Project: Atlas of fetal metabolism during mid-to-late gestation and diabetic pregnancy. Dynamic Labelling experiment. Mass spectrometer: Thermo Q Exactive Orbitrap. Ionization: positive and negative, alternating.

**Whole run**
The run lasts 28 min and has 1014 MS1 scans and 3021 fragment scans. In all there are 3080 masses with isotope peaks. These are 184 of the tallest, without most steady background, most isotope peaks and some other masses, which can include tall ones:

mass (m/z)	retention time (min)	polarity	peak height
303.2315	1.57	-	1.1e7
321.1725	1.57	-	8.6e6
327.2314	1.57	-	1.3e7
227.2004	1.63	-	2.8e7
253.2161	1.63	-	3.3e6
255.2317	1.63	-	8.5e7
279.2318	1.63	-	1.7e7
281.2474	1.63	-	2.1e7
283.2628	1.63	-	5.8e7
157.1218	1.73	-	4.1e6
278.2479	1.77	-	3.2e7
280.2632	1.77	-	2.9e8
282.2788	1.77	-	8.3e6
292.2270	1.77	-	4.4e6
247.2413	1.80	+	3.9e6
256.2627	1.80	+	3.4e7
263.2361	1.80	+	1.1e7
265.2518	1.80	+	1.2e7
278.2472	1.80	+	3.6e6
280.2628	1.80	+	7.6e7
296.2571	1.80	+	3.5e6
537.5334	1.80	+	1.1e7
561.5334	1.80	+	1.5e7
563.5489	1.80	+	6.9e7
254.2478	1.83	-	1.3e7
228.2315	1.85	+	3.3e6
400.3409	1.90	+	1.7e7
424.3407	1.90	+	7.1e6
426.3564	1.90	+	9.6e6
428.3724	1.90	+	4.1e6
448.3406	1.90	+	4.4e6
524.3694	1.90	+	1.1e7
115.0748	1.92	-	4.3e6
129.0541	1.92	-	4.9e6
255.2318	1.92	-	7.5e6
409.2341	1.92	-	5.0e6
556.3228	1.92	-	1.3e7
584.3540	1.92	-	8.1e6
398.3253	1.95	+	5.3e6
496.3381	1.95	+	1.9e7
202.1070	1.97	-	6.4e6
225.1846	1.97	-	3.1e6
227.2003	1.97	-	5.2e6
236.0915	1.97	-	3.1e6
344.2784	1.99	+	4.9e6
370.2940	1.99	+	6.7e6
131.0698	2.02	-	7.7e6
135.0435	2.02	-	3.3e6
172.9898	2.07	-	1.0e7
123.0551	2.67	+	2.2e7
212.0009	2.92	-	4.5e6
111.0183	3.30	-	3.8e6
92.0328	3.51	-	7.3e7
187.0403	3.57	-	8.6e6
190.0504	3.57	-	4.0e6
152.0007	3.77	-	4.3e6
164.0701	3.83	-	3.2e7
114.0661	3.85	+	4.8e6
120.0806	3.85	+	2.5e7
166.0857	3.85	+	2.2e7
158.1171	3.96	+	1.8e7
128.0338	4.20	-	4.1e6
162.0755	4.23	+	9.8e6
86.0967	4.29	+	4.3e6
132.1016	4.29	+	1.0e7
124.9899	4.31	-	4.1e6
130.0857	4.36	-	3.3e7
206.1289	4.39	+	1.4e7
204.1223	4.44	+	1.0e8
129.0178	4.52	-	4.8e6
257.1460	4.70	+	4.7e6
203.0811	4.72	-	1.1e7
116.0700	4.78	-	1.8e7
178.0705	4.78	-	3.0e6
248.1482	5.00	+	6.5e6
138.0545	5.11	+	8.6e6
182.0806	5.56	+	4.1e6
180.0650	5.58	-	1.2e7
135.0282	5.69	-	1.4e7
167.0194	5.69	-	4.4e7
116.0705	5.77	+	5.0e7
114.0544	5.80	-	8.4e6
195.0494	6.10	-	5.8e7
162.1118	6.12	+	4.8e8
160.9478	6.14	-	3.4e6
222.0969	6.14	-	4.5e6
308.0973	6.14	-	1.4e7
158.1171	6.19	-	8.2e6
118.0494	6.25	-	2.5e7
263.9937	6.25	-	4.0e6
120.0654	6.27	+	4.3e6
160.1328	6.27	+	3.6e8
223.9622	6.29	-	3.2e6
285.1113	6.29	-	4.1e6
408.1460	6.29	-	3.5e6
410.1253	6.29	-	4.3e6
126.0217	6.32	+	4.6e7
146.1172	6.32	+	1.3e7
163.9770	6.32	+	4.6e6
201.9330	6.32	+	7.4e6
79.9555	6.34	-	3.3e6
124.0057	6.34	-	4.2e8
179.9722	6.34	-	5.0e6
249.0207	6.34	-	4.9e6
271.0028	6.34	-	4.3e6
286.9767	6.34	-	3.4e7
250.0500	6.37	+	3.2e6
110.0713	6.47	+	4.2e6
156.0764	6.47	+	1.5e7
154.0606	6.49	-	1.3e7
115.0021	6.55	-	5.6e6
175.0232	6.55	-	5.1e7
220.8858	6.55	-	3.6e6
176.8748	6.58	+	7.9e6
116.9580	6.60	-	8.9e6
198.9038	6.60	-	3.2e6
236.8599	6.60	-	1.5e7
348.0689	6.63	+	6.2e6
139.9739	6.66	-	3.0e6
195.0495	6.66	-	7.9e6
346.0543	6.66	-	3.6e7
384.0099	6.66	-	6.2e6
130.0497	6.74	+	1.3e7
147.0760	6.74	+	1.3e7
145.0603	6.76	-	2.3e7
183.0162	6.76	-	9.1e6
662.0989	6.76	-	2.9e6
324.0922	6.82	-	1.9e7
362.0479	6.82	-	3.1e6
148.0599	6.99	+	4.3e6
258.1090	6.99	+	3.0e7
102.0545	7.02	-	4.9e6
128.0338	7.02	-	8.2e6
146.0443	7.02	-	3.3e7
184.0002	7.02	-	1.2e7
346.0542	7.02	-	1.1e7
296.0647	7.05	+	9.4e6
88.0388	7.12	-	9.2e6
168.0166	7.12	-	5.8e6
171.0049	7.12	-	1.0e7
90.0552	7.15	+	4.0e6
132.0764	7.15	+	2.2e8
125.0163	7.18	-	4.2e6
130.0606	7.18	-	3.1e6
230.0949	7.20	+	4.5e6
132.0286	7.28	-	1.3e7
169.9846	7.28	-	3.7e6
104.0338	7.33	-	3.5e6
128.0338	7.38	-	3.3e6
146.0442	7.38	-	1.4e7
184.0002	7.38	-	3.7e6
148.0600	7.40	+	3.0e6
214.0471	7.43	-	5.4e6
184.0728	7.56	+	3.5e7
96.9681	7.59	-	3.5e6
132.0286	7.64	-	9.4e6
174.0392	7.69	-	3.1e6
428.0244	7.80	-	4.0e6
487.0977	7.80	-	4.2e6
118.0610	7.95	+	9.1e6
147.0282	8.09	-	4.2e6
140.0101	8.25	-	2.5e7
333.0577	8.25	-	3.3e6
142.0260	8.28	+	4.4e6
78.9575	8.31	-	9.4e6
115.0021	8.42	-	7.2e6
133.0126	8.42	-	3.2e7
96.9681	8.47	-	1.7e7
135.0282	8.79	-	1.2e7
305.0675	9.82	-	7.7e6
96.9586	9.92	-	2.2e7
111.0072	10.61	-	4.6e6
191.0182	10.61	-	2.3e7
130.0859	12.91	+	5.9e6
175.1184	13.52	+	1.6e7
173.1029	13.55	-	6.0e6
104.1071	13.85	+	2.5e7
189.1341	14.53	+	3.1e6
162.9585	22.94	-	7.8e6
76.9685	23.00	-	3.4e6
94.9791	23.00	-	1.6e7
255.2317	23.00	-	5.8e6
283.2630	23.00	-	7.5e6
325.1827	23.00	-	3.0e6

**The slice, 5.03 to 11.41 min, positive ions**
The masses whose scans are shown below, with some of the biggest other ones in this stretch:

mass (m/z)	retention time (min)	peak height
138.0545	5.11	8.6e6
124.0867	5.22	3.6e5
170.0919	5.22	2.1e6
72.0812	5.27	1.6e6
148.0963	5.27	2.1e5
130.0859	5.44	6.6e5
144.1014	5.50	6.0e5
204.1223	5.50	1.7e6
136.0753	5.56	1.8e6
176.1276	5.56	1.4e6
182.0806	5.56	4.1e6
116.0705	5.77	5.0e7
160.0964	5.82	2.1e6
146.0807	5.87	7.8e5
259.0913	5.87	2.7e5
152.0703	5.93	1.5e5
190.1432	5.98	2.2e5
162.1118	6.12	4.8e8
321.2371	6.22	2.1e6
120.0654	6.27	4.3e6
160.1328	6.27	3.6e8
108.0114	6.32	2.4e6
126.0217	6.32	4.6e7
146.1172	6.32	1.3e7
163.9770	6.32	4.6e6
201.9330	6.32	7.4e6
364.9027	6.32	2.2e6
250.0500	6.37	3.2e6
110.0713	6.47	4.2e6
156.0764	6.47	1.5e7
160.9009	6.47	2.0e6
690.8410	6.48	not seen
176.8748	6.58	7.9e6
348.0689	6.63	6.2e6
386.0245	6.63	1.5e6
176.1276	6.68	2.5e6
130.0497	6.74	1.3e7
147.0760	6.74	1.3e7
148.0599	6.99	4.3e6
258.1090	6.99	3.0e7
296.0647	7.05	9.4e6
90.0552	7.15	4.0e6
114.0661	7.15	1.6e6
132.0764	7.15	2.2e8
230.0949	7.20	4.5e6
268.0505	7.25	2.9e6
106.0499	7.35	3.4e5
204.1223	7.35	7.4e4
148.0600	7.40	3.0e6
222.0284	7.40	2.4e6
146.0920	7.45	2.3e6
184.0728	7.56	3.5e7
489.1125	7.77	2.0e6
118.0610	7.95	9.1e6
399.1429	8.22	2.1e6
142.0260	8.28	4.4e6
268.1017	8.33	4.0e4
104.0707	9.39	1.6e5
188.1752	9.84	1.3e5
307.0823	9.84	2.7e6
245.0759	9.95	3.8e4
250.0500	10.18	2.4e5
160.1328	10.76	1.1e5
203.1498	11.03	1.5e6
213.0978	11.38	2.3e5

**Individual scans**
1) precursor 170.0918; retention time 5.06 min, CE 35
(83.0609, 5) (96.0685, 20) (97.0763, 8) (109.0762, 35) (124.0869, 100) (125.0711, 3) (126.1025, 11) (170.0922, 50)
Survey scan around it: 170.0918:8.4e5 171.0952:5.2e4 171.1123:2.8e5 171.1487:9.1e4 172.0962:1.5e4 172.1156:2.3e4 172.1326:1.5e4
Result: C7H12N3O2+; most likely C7H11N3O2 as [M+H]+. No structure assigned. (p = 1.00). Class: Carboxylic acids and derivatives.
Ranked candidates for C7H11N3O2 [M+H]+: 3-methylhistidine, Cn1cncc1CC(N)C(=O)O 39%; 1-Methyl-L-histidine, Cn1cnc(CC(N)C(=O)O)c1 19%; something else 42%
Assigned peaks: 83.0609 = C4H7N2+ loss of C3H5NO2; 97.0763 = C5H9N2+ loss of C2H3NO2; 109.0762 = C6H9N2+ loss of CH3NO2; 124.0869 = C6H10N3+ loss of CH2O2; 126.1025 = C6H12N3+ loss of CO2; 170.0922 = precursor

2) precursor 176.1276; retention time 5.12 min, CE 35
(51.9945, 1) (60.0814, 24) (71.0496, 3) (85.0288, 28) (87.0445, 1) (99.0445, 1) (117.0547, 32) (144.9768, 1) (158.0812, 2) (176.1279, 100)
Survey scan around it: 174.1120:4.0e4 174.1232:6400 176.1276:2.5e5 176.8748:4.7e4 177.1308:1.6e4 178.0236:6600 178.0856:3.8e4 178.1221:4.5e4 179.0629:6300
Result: Ion formula C8H18NO3+; adduct and structure open. (p = 1.00).
Assigned peaks: 60.0814 = C3H10N+ loss of C5H8O3; 71.0496 = C4H7O+ loss of C4H11NO2; 85.0288 = C4H5O2+; 99.0445 = C5H7O2+; 117.0547 = C5H9O3+ loss of C3H9N; 176.1279 = precursor

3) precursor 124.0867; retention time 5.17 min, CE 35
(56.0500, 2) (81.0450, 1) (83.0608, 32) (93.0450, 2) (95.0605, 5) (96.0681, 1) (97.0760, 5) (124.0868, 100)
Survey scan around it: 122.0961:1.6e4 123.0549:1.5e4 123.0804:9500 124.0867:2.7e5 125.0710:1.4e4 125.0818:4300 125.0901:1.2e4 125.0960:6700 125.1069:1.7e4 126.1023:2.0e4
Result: Appears at about the same time as scan 1, which has this ion among its fragments, so it may be a piece formed before the scan. Going by this scan only: Ion formula C6H10N3+; adduct and structure open. (p = 1.00).
Assigned peaks: 56.0500 = C3H6N+ loss of C3H4N2; 81.0450 = C4H5N2+ loss of C2H5N; 83.0608 = C4H7N2+ loss of C2H3N; 93.0450 = C5H5N2+ loss of CH5N; 95.0605 = C5H7N2+ loss of CH3N; 97.0760 = C5H9N2+ loss of HCN; 124.0868 = precursor

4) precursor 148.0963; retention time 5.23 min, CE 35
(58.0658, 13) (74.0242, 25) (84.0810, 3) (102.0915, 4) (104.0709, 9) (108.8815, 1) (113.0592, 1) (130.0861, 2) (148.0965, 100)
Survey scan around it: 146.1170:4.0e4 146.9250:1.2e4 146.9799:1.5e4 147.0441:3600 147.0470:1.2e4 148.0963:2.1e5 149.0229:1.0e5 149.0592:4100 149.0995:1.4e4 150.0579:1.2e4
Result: Level 3: C6H13NO3 | [M+H]+ | Hydroxyisoleucine or isomer | CC(O)C(C)C(N)C(=O)O. Belongs to Carboxylic acids and derivatives.
Assigned peaks: 58.0658 = C3H8N+ loss of C3H6O3; 74.0242 = C2H4NO2+ loss of C4H10O; 84.0810 = C5H10N+ loss of CH2O2 + H2O; 102.0915 = C5H12NO+ loss of CH2O2; 113.0592 = C6H9O2+ loss of H2O + NH3; 130.0861 = C6H12NO2+ loss of H2O; 148.0965 = precursor

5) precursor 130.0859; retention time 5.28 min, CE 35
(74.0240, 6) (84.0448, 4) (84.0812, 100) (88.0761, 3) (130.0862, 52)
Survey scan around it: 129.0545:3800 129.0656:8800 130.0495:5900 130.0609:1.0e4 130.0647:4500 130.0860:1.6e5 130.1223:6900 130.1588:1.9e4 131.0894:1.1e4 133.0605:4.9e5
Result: C6H12NO2+; most likely C6H11NO2 as [M+H]+. No structure assigned. (p = 0.97). Class: Carboxylic acids and derivatives.
Ranked candidates for C6H11NO2 [M+H]+: Pipecolic acid, O=C(O)C1CCCCN1 33%; something else 67%
Assigned peaks: 74.0240 = C2H4NO2+ loss of C4H8; 84.0448 = C4H6NO+ loss of C2H6O; 84.0812 = C5H10N+ loss of CH2O2; 130.0862 = precursor

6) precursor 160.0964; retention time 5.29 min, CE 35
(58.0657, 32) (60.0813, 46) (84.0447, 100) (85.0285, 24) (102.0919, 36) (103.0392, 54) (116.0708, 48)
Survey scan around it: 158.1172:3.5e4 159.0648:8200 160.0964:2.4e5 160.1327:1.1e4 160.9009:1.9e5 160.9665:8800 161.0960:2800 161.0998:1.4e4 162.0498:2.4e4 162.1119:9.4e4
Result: Ion formula C7H14NO3+; adduct and structure open. (p = 0.98).
Assigned peaks: 58.0657 = C3H8N+ loss of C4H6O3; 60.0813 = C3H10N+ loss of C4H4O3; 84.0447 = C4H6NO+ loss of C3H8O2; 85.0285 = C4H5O2+ loss of C3H9NO; 102.0919 = C5H12NO+ loss of C2H2O2; 103.0392 = C4H7O3+ loss of C3H7N; 116.0708 = C5H10NO2+ loss of C2H4O

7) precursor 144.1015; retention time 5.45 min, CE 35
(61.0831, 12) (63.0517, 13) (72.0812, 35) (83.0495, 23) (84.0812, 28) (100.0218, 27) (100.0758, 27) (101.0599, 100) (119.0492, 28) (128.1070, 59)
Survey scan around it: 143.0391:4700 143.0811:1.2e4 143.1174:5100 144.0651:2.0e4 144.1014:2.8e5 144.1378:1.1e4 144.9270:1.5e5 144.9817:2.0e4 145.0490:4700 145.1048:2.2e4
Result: Ion formula C7H14NO2+; adduct and structure open. (p = 0.99).
Assigned peaks: 72.0812 = C4H10N+ loss of C3H4O2; 83.0495 = C5H7O+ loss of C2H7NO; 84.0812 = C5H10N+ loss of C2H4O2; 100.0758 = C5H10NO+ loss of C2H4O; 101.0599 = C5H9O2+ loss of C2H5N

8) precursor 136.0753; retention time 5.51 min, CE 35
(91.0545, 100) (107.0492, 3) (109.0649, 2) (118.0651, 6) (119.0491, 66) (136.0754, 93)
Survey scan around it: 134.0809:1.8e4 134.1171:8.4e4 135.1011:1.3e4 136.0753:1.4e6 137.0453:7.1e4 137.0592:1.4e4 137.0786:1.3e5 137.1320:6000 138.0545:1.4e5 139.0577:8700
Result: Ion formula C8H10NO+; adduct and structure open. (p = 1.00).
Assigned peaks: 91.0545 = C7H7+ loss of CH3NO; 118.0651 = C8H8N+ loss of H2O; 119.0491 = C8H7O+ loss of NH3; 136.0754 = precursor

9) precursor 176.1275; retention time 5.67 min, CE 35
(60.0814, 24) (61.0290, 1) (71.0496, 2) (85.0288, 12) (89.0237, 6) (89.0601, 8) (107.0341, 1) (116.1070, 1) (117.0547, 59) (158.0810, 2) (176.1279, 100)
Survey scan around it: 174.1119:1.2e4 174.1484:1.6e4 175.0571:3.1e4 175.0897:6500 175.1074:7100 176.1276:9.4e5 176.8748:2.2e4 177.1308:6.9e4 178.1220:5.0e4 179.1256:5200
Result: Ion formula C8H18NO3+; adduct and structure open. (p = 1.00).
Assigned peaks: 60.0814 = C3H10N+ loss of C5H8O3; 85.0288 = C4H5O2+; 89.0237 = C3H5O3+ loss of C5H13N; 89.0601 = C4H9O2+ loss of C4H9NO; 117.0547 = C5H9O3+ loss of C3H9N; 176.1279 = precursor

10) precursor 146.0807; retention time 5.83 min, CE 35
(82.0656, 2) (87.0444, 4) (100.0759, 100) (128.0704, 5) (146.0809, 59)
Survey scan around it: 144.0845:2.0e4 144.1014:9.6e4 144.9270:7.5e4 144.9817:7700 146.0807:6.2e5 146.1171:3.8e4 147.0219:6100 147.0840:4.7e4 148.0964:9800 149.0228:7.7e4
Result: C6H12NO3+; most likely C6H11NO3 as [M+H]+. No structure assigned. (p = 0.88). Class: Carboxylic acids and derivatives.
Assigned peaks: 100.0759 = C5H10NO+ loss of CH2O2; 128.0704 = C6H10NO2+ loss of H2O; 146.0809 = precursor

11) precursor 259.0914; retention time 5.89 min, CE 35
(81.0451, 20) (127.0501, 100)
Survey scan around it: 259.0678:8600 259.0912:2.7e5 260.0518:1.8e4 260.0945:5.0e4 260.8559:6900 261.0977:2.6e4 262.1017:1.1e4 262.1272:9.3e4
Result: C10H15N2O6+; most likely C10H14N2O6 as [M+H]+. No structure assigned. (p = 0.97).
Ranked candidates for C10H14N2O6 [M+H]+: Imidazoleacetic acid riboside, O=C(O)Cc1cn(C2OC(CO)C(O)C2O)cn1 45%; something else 55%
Assigned peaks: 81.0451 = C4H5N2+ loss of C6H10O6; 127.0501 = C5H7N2O2+ loss of C5H8O4

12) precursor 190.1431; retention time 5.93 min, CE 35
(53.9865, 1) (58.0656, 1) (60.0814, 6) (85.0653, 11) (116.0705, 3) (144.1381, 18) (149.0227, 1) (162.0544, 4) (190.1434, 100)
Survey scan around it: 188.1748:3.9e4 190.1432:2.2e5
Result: Ion formula C9H20NO3+; adduct and structure open. (p = 1.00).
Assigned peaks: 58.0656 = C3H8N+ loss of C6H12O3; 60.0814 = C3H10N+ loss of C6H10O3; 85.0653 = C5H9O+ loss of C4H11NO2; 116.0705 = C5H10NO2+ loss of C4H10O; 144.1381 = C8H18NO+ loss of CH2O2; 190.1434 = precursor

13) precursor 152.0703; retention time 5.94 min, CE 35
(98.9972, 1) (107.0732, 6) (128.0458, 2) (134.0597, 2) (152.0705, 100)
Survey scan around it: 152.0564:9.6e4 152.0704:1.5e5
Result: C8H10NO2+; most likely C8H9NO2 as [M+H]+. No structure assigned. (p = 0.98). Class: Pyridines and derivatives.
Ranked candidates for C8H9NO2 [M+H]+: 2-(6-methyl-3-pyridinyl)acetic acid, Cc1ccc(CC(=O)O)cn1 12%; something else 88%
Assigned peaks: 107.0732 = C7H9N+•; 134.0597 = C8H8NO+ loss of H2O; 152.0705 = precursor

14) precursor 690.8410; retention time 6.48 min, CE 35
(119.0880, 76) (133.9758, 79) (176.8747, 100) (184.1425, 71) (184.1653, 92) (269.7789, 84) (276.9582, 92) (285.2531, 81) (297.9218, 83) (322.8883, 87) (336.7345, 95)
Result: Likely inorganic or metal-containing ion. (p = 0.65)

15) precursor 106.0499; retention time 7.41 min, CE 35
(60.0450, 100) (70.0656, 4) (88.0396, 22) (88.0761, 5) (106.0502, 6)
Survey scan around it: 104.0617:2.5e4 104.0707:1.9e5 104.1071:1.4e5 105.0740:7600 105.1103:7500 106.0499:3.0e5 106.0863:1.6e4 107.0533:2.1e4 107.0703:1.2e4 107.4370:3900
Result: Likely SERINE, NC(CO)C(=O)O (C3H7NO3, [M+H]+). (p = 0.82). Class: Carboxylic acids and derivatives.
Ranked candidates for C3H7NO3 [M+H]+: SERINE, NC(CO)C(=O)O 82%; something else 18%
Assigned peaks: 60.0450 = C2H6NO+ loss of CH2O2; 88.0396 = C3H6NO2+ loss of H2O; 106.0502 = precursor

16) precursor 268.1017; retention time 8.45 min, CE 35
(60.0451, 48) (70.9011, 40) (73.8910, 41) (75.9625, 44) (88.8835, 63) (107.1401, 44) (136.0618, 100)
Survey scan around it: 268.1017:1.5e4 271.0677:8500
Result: Ion formula C9H18NO8+; adduct and structure open. This scan alone may not settle the call. Some main peaks are unassigned, so the spectrum may be mixed.

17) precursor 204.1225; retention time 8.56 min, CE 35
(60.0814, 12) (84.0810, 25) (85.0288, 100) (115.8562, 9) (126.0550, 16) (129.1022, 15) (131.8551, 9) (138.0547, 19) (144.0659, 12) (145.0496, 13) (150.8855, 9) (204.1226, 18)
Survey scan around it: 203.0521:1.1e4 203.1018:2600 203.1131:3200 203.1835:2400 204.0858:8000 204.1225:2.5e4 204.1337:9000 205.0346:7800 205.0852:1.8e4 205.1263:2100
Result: Tentatively Acetylcarnitine, CC(=O)OC(CC(=O)O)C[N+](C)(C)C or a related isomer (C9H18NO4, [M]+). (p = 0.55).
Assigned peaks: 60.0814 = C3H10N+ loss of C6H8O4; 84.0810 = C5H10N+ loss of C4H8O4; 85.0288 = C4H5O2+ loss of C5H13NO2; 126.0550 = C6H8NO2+; 138.0547 = C7H8NO2+; 144.0659 = C6H10NO3+ loss of C3H8O; 145.0496 = C6H9O4+ loss of C3H9N; 204.1226 = precursor

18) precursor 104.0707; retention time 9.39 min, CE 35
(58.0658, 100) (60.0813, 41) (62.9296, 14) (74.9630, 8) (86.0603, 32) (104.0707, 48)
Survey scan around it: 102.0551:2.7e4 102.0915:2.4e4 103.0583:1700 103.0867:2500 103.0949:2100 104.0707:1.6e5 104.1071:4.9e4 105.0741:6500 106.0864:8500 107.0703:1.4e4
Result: C4H10NO2+; most likely C4H9NO2 as [M+H]+. No structure assigned. (p = 0.76).
Ranked candidates for C4H9NO2 [M+H]+: 2-(dimethylamino)-2-hydroxyacetaldehyde, CN(C)C(O)C=O 7%; N-Ethylglycine, CCNCC(=O)O 3%; 3-amino-1-hydroxybutan-2-one, CC(N)C(=O)CO 3%; something else 87%
Assigned peaks: 58.0658 = C3H8N+ loss of CH2O2; 60.0813 = C3H10N+ loss of CO2; 86.0603 = C4H8NO+ loss of H2O; 104.0707 = precursor

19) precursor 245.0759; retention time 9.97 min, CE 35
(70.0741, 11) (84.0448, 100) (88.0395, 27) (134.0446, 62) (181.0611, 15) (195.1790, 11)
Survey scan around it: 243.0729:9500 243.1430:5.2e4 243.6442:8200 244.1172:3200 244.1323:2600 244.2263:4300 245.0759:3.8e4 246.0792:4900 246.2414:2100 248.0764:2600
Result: Tentatively PyroGlu-Asp, O=C(O)CC(NC(=O)C1CCC(=O)N1)C(=O)O or a related isomer (C9H12N2O6, [M+H]+). (p = 0.53).
Assigned peaks: 84.0448 = C4H6NO+ loss of C5H7NO5; 88.0395 = C3H6NO2+ loss of C6H7NO4; 134.0446 = C4H8NO4+ loss of C5H5NO2; 181.0611 = C8H9N2O3+ loss of CH2O2 + H2O

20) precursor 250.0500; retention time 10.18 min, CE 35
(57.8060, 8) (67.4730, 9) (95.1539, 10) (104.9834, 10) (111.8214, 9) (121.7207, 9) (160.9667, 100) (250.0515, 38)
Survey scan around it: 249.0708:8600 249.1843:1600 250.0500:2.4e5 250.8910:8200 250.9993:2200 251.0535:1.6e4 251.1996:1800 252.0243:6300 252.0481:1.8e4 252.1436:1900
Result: Ion formula C7H17KNO4S+; adduct and structure open. This ion alone may not settle the call. (p = 0.97).
Assigned peaks: 160.9667 = C3H6KO3S+ loss of C4H11NO; 250.0515 = precursor

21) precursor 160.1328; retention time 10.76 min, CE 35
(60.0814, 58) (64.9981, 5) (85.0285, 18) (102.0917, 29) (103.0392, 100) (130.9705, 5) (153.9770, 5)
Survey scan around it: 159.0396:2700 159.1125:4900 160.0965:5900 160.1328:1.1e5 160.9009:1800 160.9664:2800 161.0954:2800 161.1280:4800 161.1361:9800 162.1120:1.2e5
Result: Ion formula C8H18NO2+; adduct and structure open. (p = 1.00).
Ranked candidates for C8H18NO2 [M]+: (2-hydroxy-4-oxopentyl)-trimethylazanium, CC(=O)CC(O)C[N+](C)(C)C 50%; something else 50%
Assigned peaks: 60.0814 = C3H10N+ loss of C5H8O2; 85.0285 = C4H5O2+; 102.0917 = C5H12NO+ loss of C3H6O

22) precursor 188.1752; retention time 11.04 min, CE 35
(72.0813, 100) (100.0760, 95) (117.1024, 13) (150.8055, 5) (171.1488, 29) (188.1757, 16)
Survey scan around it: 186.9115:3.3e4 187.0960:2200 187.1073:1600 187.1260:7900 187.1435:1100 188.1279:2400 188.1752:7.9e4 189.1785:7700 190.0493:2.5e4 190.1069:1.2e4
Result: Likely N1-Acetylspermidine, CC(=O)NCCCNCCCCN or a close isomer (C9H21N3O, [M+H]+). (p = 0.71). Class: Carboximidic acids and derivatives.
Ranked candidates for C9H21N3O [M+H]+: N1-Acetylspermidine, CC(=O)NCCCNCCCCN 35%; something else 65%
Assigned peaks: 72.0813 = C4H10N+ loss of C5H12N2O; 100.0760 = C5H10NO+ loss of C4H12N2; 117.1024 = C5H13N2O+ loss of C4H9N; 171.1488 = C9H19N2O+ loss of NH3; 188.1757 = precursor

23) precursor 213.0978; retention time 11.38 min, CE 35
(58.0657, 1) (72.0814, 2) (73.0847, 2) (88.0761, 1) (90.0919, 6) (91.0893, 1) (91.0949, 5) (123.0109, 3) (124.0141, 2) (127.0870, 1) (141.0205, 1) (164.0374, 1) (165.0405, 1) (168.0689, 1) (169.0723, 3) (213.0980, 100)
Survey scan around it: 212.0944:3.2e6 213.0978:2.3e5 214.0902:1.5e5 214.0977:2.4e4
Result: Ion formula C7H18NO4S+; adduct and structure open. (p = 0.98) Class: Organic sulfonic acids and derivatives. The selected precursor is its M+1 isotope peak.

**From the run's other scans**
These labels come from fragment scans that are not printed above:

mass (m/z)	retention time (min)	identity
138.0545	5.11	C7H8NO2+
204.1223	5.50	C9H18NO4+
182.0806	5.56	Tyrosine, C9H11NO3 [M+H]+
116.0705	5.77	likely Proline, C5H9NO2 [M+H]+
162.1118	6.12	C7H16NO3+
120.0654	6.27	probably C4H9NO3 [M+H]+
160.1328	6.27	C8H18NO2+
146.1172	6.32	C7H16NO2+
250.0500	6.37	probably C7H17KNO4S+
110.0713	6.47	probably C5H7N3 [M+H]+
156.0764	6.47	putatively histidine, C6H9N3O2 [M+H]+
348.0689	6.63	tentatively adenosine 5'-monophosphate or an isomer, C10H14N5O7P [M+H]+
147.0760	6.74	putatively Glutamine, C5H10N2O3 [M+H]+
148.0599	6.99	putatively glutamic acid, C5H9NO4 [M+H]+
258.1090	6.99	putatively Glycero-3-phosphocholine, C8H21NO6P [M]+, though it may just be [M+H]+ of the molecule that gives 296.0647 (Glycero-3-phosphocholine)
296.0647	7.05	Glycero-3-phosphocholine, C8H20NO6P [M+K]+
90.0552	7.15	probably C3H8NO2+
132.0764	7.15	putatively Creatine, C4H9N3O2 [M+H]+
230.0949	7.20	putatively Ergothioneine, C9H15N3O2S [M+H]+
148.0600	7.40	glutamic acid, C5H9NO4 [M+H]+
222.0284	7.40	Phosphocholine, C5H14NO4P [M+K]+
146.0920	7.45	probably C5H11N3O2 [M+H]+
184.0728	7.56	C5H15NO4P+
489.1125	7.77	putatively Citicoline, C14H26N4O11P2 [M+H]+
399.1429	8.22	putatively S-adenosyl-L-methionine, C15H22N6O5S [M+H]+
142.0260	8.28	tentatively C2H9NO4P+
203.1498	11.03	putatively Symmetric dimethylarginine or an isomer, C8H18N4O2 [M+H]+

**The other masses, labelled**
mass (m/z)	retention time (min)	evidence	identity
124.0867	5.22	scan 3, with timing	C6H10N3+, probably an in-source fragment of the molecule that gives 170.0919 (C7H11N3O2)
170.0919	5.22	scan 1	probably C7H11N3O2 [M+H]+
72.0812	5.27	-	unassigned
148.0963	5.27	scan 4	tentatively Hydroxyisoleucine or an isomer, C6H13NO3 [M+H]+
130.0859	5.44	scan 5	probably C6H11NO2 [M+H]+
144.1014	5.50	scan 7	C7H14NO2+
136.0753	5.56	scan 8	C8H10NO+
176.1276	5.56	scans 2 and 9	C8H18NO3+
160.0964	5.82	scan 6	C7H14NO3+
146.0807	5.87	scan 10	probably C6H11NO3 [M+H]+
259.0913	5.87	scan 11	probably C10H14N2O6 [M+H]+
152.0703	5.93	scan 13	probably C8H9NO2 [M+H]+
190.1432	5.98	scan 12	C9H20NO3+
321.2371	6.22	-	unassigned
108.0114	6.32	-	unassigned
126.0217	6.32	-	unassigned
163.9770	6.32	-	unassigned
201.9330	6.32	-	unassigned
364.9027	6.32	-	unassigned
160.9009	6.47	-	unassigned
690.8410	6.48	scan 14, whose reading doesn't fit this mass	unassigned
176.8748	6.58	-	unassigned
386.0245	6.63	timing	probably [M+K]+ of the molecule that gives 348.0689 (tentatively adenosine 5'-monophosphate or an isomer)
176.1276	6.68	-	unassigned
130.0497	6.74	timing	probably [M+H-NH3]+ of the molecule that gives 147.0760 (putatively Glutamine)
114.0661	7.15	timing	probably [M+H-H2O]+ of the molecule that gives 132.0764 (putatively Creatine)
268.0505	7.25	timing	probably [M+K]+ of the molecule that gives 230.0949 (putatively Ergothioneine)
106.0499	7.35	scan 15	likely SERINE, C3H7NO3 [M+H]+
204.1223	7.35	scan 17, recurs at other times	tentatively Acetylcarnitine or an isomer, C9H18NO4 [M]+ (perhaps background, or a peak's tail)
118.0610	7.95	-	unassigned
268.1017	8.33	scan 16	probably C9H18NO8+ (the spectrum may be mixed)
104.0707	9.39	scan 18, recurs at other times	probably C4H9NO2 [M+H]+ (perhaps background, or a peak's tail)
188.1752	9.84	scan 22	likely N1-Acetylspermidine or an isomer, C9H21N3O [M+H]+
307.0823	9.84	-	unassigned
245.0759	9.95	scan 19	tentatively PyroGlu-Asp or an isomer, C9H12N2O6 [M+H]+
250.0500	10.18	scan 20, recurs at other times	probably C7H17KNO4S+ (perhaps background, or a peak's tail)
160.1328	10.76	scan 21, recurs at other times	C8H18NO2+ (perhaps background, or a peak's tail)
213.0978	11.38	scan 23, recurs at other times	perhaps an isotope peak of C7H18NO4S+ (perhaps background, or a peak's tail)

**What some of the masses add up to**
- At 5.22 min, 2 masses probably come from one molecule, C7H11N3O2: 170.0919 [M+H]+ and 124.0867 fragment.
- At 6.63 min, 2 masses probably come from one molecule, tentatively adenosine 5'-monophosphate or an isomer (C10H14N5O7P): 348.0689 [M+H]+ and 386.0245 [M+K]+.
- At 6.74 min, 2 masses probably come from one molecule, putatively Glutamine (C5H10N2O3): 147.0760 [M+H]+ and 130.0497 [M+H-NH3]+.
- At 7.15 min, 2 masses probably come from one molecule, putatively Creatine (C4H9N3O2): 132.0764 [M+H]+ and 114.0661 [M+H-H2O]+.
- At 7.20 min, 2 masses probably come from one molecule, putatively Ergothioneine (C9H15N3O2S): 230.0949 [M+H]+ and 268.0505 [M+K]+.